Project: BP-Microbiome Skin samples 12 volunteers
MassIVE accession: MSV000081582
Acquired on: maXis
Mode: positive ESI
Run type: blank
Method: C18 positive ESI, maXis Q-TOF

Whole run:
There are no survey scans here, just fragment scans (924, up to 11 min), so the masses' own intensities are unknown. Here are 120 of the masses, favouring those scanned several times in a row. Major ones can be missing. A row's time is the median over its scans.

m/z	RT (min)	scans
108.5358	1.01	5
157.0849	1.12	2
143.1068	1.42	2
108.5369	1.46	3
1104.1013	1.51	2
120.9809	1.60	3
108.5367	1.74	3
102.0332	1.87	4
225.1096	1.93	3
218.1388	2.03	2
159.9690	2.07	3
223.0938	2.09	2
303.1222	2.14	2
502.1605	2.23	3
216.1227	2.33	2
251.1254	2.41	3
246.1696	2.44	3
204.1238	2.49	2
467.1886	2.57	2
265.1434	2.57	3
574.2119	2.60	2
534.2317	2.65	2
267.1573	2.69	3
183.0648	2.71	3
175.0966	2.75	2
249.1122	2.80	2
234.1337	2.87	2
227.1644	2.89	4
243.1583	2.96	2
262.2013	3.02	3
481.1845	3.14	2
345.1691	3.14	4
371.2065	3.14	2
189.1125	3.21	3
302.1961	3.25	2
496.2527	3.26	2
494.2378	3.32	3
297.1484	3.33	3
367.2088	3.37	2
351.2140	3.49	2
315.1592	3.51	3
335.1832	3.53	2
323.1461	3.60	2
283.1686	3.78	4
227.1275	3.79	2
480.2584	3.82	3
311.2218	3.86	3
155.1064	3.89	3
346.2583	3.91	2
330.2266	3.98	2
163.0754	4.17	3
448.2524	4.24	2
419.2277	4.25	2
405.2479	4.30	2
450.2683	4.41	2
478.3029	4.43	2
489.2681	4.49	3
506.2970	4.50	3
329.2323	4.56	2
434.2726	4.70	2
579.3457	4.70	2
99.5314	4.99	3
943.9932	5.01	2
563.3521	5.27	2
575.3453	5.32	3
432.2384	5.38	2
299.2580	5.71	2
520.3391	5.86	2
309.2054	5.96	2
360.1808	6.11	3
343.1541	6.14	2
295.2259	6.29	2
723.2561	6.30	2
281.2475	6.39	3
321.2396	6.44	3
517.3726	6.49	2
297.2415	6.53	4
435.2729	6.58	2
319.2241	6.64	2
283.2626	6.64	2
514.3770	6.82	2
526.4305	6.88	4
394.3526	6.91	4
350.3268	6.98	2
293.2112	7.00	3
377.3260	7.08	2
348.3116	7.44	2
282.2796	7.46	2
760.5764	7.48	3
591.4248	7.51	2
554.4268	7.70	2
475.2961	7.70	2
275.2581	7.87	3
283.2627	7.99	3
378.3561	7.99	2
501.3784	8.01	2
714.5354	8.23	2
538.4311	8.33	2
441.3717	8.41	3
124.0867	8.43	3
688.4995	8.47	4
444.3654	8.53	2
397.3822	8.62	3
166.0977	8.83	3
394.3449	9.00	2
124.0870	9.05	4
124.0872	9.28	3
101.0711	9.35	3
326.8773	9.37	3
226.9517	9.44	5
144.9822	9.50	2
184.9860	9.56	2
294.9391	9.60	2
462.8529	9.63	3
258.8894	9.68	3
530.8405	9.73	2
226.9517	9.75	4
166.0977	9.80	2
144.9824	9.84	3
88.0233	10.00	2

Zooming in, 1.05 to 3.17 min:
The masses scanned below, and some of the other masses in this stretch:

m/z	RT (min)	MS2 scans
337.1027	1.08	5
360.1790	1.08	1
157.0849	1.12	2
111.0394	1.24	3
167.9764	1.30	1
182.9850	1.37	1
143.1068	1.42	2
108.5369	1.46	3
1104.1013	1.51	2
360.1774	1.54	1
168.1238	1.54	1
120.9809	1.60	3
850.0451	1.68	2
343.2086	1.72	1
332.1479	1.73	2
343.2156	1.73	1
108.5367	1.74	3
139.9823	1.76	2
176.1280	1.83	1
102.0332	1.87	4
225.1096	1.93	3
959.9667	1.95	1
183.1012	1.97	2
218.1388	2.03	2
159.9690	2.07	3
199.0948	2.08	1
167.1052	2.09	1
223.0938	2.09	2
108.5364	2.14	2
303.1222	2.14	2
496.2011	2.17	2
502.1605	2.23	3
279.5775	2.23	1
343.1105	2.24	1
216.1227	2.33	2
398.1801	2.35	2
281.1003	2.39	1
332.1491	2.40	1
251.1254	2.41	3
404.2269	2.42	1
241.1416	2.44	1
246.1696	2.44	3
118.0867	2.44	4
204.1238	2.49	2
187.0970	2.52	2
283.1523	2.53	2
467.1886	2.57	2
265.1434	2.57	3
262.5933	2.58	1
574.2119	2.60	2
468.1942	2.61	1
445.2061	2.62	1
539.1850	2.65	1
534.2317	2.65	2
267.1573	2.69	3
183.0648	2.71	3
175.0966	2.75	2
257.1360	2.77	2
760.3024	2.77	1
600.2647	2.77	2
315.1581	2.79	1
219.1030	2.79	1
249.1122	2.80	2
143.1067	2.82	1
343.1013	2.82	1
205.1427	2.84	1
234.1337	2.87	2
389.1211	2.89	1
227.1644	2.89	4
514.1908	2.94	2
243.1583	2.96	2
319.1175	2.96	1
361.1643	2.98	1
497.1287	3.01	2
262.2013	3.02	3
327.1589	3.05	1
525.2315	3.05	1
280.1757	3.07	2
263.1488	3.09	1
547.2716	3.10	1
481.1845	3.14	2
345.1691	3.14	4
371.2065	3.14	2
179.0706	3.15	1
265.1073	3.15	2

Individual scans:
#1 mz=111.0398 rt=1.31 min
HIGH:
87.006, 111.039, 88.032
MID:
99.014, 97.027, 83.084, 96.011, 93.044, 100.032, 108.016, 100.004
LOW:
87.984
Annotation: No confident formula. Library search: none.

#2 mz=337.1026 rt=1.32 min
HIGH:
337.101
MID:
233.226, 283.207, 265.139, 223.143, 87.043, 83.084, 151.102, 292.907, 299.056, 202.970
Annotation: Tentative composition C18H18NaO5+. This ion alone may not settle the call. Much of the strong signal is not assigned to this ion.

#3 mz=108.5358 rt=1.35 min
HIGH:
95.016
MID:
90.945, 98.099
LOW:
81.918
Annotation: Reads as inorganic or metal-containing ion. A better scan would help confirm this.

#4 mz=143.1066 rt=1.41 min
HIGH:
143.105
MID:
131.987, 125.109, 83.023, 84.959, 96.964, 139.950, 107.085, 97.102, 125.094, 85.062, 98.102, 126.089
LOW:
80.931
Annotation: Ion C8H15O2+, likely [M+H]+ of C8H14O2; structure open. Much of the strong signal is not assigned to this ion.

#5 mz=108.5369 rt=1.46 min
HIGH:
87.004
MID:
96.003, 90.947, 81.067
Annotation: Reads as inorganic or metal-containing ion. A better scan would help confirm this.

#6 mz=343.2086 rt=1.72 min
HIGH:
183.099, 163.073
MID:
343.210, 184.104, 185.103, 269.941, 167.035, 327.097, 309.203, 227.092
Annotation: No confident formula. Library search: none.

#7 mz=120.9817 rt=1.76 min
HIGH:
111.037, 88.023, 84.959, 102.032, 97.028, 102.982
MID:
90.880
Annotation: Reads as inorganic or metal-containing ion. A better scan would help confirm this.

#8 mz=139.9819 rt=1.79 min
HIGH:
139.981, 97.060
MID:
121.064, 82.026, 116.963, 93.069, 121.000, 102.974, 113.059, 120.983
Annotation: Reads as inorganic or metal-containing ion. A better scan would help confirm this.

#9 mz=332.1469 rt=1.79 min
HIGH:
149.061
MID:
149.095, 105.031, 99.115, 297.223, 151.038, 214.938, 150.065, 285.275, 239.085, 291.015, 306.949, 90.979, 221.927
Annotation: Composition C18H22NO5+; not identified further. A better scan would help confirm this. Much of the strong signal is not assigned to this ion.

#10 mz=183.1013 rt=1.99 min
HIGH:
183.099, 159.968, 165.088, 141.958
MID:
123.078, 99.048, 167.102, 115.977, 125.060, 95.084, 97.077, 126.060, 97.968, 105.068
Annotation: Low-mass fragments fit 125.060 C7H9O2+. No confident formula. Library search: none.

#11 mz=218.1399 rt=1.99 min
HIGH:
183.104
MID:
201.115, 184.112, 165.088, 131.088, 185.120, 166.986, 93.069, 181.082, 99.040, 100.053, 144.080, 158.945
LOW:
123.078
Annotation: Composition C10H20NO4+; not identified further. A better scan would help confirm this.

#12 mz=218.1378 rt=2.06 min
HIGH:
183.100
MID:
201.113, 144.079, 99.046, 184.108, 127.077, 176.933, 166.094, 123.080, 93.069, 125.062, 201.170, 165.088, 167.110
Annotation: Ion C10H20NO4+, likely [M+NH4]+ of C10H16O4; structure open.
Peaks: 93.069 C7H9+; 123.080 C8H11O+; 127.077 C7H11O2+ loss of C3H9NO2; 183.100 C10H15O3+ loss of H2O + NH3; 201.113 C10H17O4+ loss of NH3
Possible structures for C10H16O4 [M+NH4]+ (probability): 6,9-dioxo-decanoic acid, CC(=O)CCC(=O)CCCCC(=O)O 0.31; 2-[1-(carboxymethyl)cyclohexyl]acetic acid, O=C(O)CC1(CC(=O)O)CCCCC1 0.05; something else 0.64

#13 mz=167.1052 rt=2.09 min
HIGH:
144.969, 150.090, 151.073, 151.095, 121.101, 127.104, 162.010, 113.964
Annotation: Tentative composition C10H15O2+. A better scan would help confirm this. Much of the strong signal is not assigned to this ion.

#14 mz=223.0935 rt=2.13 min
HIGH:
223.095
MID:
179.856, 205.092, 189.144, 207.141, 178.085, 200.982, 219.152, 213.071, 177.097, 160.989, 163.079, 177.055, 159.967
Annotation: Elutes with scan 12, and together they fit one molecule, C10H16O4, as [M+NH4]+ there and [M+Na]+ here. The ion is then C10H16NaO4+.

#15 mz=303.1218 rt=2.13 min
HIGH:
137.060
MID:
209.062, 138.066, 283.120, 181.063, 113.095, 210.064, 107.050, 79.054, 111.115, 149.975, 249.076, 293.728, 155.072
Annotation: Ion C17H19O5+, likely [M+H]+ of C17H18O5; structure open.

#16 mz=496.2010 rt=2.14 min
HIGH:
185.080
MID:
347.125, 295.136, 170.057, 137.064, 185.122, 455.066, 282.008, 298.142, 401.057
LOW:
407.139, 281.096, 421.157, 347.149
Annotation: Ion C20H34NO13+, likely [M+NH4]+ of C20H30O13; structure open. A better scan would help confirm this.
Peaks: 185.080 C9H13O4+; 282.008 C7H8NO11+; 295.136 C12H23O8+; 298.142 C18H20NO3+; 347.149 C19H23O6+
Possible structures for C20H30O13 [M+NH4]+ (probability): COc1cc(OC2OC(COC3OCC(O)C(O)C3O)C(O)C(O)C2O)cc(OC)c1OC 0.08; Kelampayoside A, COc1cc(OC2OC(COC3OCC(O)(CO)C3O)C(O)C(O)C2O)cc(OC)c1OC 0.05; something else 0.87

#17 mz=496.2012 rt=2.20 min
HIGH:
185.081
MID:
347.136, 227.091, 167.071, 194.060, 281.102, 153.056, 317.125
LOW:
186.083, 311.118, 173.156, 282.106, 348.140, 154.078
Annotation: Composition C20H34NO13+; not identified further.
Peaks: 167.071 C9H11O3+; 185.081 C9H13O4+; 194.060 C13H8NO+; 227.091 C11H15O5+; 317.125 C14H21O8+

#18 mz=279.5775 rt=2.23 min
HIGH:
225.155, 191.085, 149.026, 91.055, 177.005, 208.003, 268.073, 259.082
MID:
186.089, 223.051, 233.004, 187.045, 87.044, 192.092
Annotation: No confident formula. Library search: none.

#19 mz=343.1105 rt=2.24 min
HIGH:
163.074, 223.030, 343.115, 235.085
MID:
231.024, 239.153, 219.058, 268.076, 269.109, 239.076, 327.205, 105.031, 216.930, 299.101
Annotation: Precursor loses C2H2O3 to 269.109, C2H5NO2 to 268.076. No confident formula. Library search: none.

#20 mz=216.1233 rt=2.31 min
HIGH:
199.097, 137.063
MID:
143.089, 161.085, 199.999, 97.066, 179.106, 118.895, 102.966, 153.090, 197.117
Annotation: Tentative composition C10H18NO4+.

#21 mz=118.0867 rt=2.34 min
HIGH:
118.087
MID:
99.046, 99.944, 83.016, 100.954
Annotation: Tentative composition C5H12NO2+. A better scan would help confirm this.

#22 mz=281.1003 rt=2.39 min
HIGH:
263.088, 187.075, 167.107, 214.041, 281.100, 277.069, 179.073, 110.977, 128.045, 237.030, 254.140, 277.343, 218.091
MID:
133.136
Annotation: Composition C12H18NaO6+; not identified further. This ion alone may not settle the call. Much of the strong signal is not assigned to this ion.

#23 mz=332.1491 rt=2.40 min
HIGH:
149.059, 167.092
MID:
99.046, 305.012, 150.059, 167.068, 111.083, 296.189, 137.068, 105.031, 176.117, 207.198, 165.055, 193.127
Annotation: Tentative composition C18H22NO5+. A better scan would help confirm this. Much of the strong signal is not assigned to this ion.

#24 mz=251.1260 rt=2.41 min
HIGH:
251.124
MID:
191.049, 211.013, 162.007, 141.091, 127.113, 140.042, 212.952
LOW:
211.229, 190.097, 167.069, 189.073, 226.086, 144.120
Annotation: Tentative composition C12H20NaO4+. A better scan would help confirm this.

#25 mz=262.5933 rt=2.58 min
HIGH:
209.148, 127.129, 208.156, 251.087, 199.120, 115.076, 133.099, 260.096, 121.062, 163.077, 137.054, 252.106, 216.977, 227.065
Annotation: No confident formula. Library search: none.

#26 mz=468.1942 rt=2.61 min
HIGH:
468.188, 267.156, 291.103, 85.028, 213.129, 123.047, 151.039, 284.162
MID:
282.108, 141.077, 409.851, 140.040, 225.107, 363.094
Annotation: Ranked ion formulas (unconfirmed): C25H30N3O4S+, score 0.09. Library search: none.

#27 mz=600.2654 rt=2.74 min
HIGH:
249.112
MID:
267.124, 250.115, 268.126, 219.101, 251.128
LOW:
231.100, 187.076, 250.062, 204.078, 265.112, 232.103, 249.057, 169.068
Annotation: Lyoniresinol 9'-glucoside, COc1cc(C2c3c(cc(OC)c(O)c3OC)CC(CO)C2COC2OC(CO)C(O)C(O)C2O)cc(OC)c1O or a close isomer (C28H38O13, [M+NH4]+).
Peaks: 187.076 C12H11O2+; 219.101 C13H15O3+; 231.100 C14H15O3+; 249.112 C14H17O4+; 251.128 C14H19O4+; 267.124 C14H19O5+
Possible structures for C28H38O13 [M+NH4]+ (probability): Lyoniresinol 9'-glucoside, COc1cc(C2c3c(cc(OC)c(O)c3OC)CC(CO)C2COC2OC(CO)C(O)C(O)C2O)cc(OC)c1O 0.45; Lyoniresinol 9-glucoside, COc1cc(C2c3c(cc(OC)c(O)c3OC)CC(COC3OC(CO)C(O)C(O)C3O)C2CO)cc(OC)c1O 0.15; COc1cc(C2c3c(cc(OC)c(OC)c3O)CC(COC3OC(CO)C(O)C(O)C3O)C2CO)cc(O)c1OC 0.06; something else 0.34

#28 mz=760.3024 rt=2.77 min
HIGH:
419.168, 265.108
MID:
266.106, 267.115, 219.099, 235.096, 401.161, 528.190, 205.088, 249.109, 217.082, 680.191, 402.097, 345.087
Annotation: Composition C34H50NO18+; not identified further.
Peaks: 235.096 C13H15O4+; 265.108 C14H17O5+; 267.115 C21H15+; 345.087 C25H13O2+; 401.161 C22H25O7+; 402.097 C23H16NO6+; 419.168 C22H27O8+; 528.190 C20H34NO15+

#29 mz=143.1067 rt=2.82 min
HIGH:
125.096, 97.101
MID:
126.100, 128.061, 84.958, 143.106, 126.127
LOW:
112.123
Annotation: Ion C8H15O2+, likely [M+H]+ of C8H14O2; structure open.
Peaks: 97.101 C7H13+ loss of CH2O2; 125.096 C8H13O+ loss of H2O; 143.106 C8H15O2+ (precursor)

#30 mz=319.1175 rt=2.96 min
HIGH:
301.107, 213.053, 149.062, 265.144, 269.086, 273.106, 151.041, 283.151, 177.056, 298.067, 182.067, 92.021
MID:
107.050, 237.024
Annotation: Tentative composition C17H19O6+. Much of the strong signal is not assigned to this ion.

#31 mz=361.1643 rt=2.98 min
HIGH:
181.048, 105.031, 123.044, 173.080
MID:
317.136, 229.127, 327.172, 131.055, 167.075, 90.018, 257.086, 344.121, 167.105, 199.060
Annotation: Composition C20H25O6+; not identified further. A better scan would help confirm this. Much of the strong signal is not assigned to this ion.

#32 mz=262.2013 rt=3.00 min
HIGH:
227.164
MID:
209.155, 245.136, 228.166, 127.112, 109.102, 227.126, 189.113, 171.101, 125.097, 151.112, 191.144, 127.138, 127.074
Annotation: Ion C13H28NO4+, likely [M+NH4]+ of C13H24O4; structure open.
Peaks: 109.102 C8H13+; 125.097 C8H13O+; 127.074 C7H11O2+; 127.112 C8H15O+; 151.112 C10H15O+; 189.113 C9H17O4+ loss of C4H11N; 191.144 C13H19O+; 209.155 C13H21O2+ loss of 2 H2O + NH3; 227.164 C13H23O3+ loss of H2O + NH3

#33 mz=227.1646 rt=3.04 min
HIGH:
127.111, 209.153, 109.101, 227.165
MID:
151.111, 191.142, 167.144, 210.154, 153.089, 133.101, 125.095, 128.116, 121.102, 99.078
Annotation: Composition C13H23O3+; not identified further.
Peaks: 109.101 C8H13+; 121.102 C9H13+; 125.095 C8H13O+; 127.111 C8H15O+; 133.101 C10H13+; 151.111 C10H15O+ loss of C3H8O2; 153.089 C9H13O2+ loss of C4H10O; 167.144 C11H19O+ loss of C2H4O2; 191.142 C13H19O+ loss of 2 H2O; 209.153 C13H21O2+ loss of H2O; 227.165 C13H23O3+ (precursor)

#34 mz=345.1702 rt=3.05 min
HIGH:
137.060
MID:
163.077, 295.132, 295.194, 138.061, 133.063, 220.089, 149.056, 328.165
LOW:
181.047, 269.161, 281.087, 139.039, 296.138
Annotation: Composition C20H25O5+; not identified further.
Peaks: 133.063 C9H9O+; 137.060 C8H9O2+; 139.039 C7H7O3+; 295.132 C19H19O3+
Possible structures (probability): Secoisolariciresinol, COc1cc(CC(CO)C(CO)Cc2ccc(O)c(OC)c2)ccc1O as [M+H-H2O]+ 0.09; 3,4-Divanillyltetrahydrofuran, COc1cc(CC2COCC2Cc2ccc(O)c(OC)c2)ccc1O as [M+H]+ 0.05; something else 0.86

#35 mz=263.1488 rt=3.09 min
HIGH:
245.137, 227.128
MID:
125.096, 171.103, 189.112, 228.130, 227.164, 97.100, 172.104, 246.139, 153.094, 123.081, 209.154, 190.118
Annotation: Ion C12H23O6+, likely [M+H]+ of C12H22O6; structure open.
Peaks: 97.100 C7H13+; 123.081 C8H11O+; 125.096 C8H13O+; 171.103 C9H15O3+ loss of C3H8O3; 189.112 C9H17O4+ loss of C3H6O2; 227.128 C12H19O4+ loss of 2 H2O; 245.137 C12H21O5+ loss of H2O

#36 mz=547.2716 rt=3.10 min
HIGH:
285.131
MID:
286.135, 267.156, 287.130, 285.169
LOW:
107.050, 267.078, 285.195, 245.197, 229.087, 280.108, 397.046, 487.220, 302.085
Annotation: Appears at about the same time as scan 35, and together they fit one molecule, C12H22O6, as [M+H]+ there and [2M+Na]+ here. So this ion is probably C24H44NaO12+.
Peaks: 107.050 C7H7O+; 229.087 C14H13O3+; 287.130 C17H19O4+

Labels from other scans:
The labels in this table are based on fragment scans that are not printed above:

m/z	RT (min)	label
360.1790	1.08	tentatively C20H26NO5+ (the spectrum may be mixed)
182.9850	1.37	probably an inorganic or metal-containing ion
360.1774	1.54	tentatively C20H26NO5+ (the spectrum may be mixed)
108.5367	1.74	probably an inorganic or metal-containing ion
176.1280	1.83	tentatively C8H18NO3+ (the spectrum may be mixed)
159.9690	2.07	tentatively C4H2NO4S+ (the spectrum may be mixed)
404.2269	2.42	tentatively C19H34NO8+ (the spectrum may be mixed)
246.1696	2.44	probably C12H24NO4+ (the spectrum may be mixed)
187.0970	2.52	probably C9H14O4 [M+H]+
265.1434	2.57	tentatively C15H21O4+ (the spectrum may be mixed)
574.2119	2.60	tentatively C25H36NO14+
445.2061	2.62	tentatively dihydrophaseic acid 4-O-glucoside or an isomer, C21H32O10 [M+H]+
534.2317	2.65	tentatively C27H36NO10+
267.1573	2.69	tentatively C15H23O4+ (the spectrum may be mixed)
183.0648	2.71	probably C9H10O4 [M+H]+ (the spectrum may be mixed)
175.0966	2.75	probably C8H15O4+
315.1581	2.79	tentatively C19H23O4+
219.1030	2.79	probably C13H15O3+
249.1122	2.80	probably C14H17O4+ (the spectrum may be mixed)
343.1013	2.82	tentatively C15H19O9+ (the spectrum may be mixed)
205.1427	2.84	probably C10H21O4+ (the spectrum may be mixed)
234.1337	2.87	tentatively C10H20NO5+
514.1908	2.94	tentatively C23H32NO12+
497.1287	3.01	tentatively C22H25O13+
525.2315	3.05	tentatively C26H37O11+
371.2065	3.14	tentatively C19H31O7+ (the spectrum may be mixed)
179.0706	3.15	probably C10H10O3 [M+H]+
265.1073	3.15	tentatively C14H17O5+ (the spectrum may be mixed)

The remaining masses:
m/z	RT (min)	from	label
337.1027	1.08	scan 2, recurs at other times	tentatively C18H18NaO5+ (the spectrum may be mixed) (perhaps background, or a peak's tail)
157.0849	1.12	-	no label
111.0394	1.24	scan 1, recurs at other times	no label (perhaps background, or a peak's tail)
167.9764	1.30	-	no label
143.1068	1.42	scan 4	probably C8H14O2 [M+H]+ (the spectrum may be mixed)
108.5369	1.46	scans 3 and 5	probably an inorganic or metal-containing ion
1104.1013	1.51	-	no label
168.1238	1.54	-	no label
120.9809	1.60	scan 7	probably an inorganic or metal-containing ion
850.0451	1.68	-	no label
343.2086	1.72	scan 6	no label
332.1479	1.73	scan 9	probably C18H22NO5+ (the spectrum may be mixed)
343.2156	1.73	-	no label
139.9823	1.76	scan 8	probably an inorganic or metal-containing ion
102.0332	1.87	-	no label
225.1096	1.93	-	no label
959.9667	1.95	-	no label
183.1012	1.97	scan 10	no label
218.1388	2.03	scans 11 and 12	probably C10H16O4 [M+NH4]+
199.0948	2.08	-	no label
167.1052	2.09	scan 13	tentatively C10H15O2+ (the spectrum may be mixed)
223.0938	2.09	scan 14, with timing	probably [M+Na]+ of the molecule that gives 218.1388 (C10H16O4)
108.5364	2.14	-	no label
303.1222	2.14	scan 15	probably C17H18O5 [M+H]+
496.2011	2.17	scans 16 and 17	probably C20H30O13 [M+NH4]+
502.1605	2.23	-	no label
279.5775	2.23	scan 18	no label
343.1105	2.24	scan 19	no label
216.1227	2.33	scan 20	tentatively C10H18NO4+
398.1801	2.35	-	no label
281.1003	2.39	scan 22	probably C12H18NaO6+ (the spectrum may be mixed)
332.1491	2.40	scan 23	tentatively C18H22NO5+ (the spectrum may be mixed)
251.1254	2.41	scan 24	tentatively C12H20NaO4+
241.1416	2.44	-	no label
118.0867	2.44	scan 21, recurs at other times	tentatively C5H12NO2+ (perhaps background, or a peak's tail)
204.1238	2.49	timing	probably [M+NH4]+ of the molecule that gives 187.0970 (C9H14O4)
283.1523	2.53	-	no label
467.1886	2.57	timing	probably [M+Na]+ of the molecule that gives 445.2061 (tentatively dihydrophaseic acid 4-O-glucoside or an isomer)
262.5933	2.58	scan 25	no label
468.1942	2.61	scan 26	no label
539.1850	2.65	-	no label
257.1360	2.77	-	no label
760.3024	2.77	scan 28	C34H50NO18+
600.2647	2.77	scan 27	Lyoniresinol 9'-glucoside or an isomer, C28H38O13 [M+NH4]+
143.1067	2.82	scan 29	probably C8H14O2 [M+H]+
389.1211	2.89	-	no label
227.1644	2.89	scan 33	C13H23O3+
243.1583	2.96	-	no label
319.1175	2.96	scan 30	tentatively C17H19O6+ (the spectrum may be mixed)
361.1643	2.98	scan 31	probably C20H25O6+ (the spectrum may be mixed)
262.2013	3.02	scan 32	probably C13H24O4 [M+NH4]+
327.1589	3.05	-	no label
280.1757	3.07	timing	probably [M+NH4]+ of the molecule that gives 263.1488 (C12H22O6)
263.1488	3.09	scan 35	probably C12H22O6 [M+H]+
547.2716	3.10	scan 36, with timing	probably [2M+Na]+ of the molecule that gives 263.1488 (C12H22O6)
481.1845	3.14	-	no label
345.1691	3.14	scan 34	C20H25O5+

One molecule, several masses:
- At 2.03 min, 2 masses probably come from one molecule, C10H16O4: 218.1388 [M+NH4]+ and 223.0938 [M+Na]+.
- At 2.52 min, 2 masses probably come from one molecule, C9H14O4: 187.0970 [M+H]+ and 204.1238 [M+NH4]+.
- At 2.62 min, 2 masses probably come from one molecule, tentatively dihydrophaseic acid 4-O-glucoside or an isomer (C21H32O10): 445.2061 [M+H]+ and 467.1886 [M+Na]+.
- At 3.09 min, 3 masses probably come from one molecule, C12H22O6: 263.1488 [M+H]+, 280.1757 [M+NH4]+ and 547.2716 [2M+Na]+.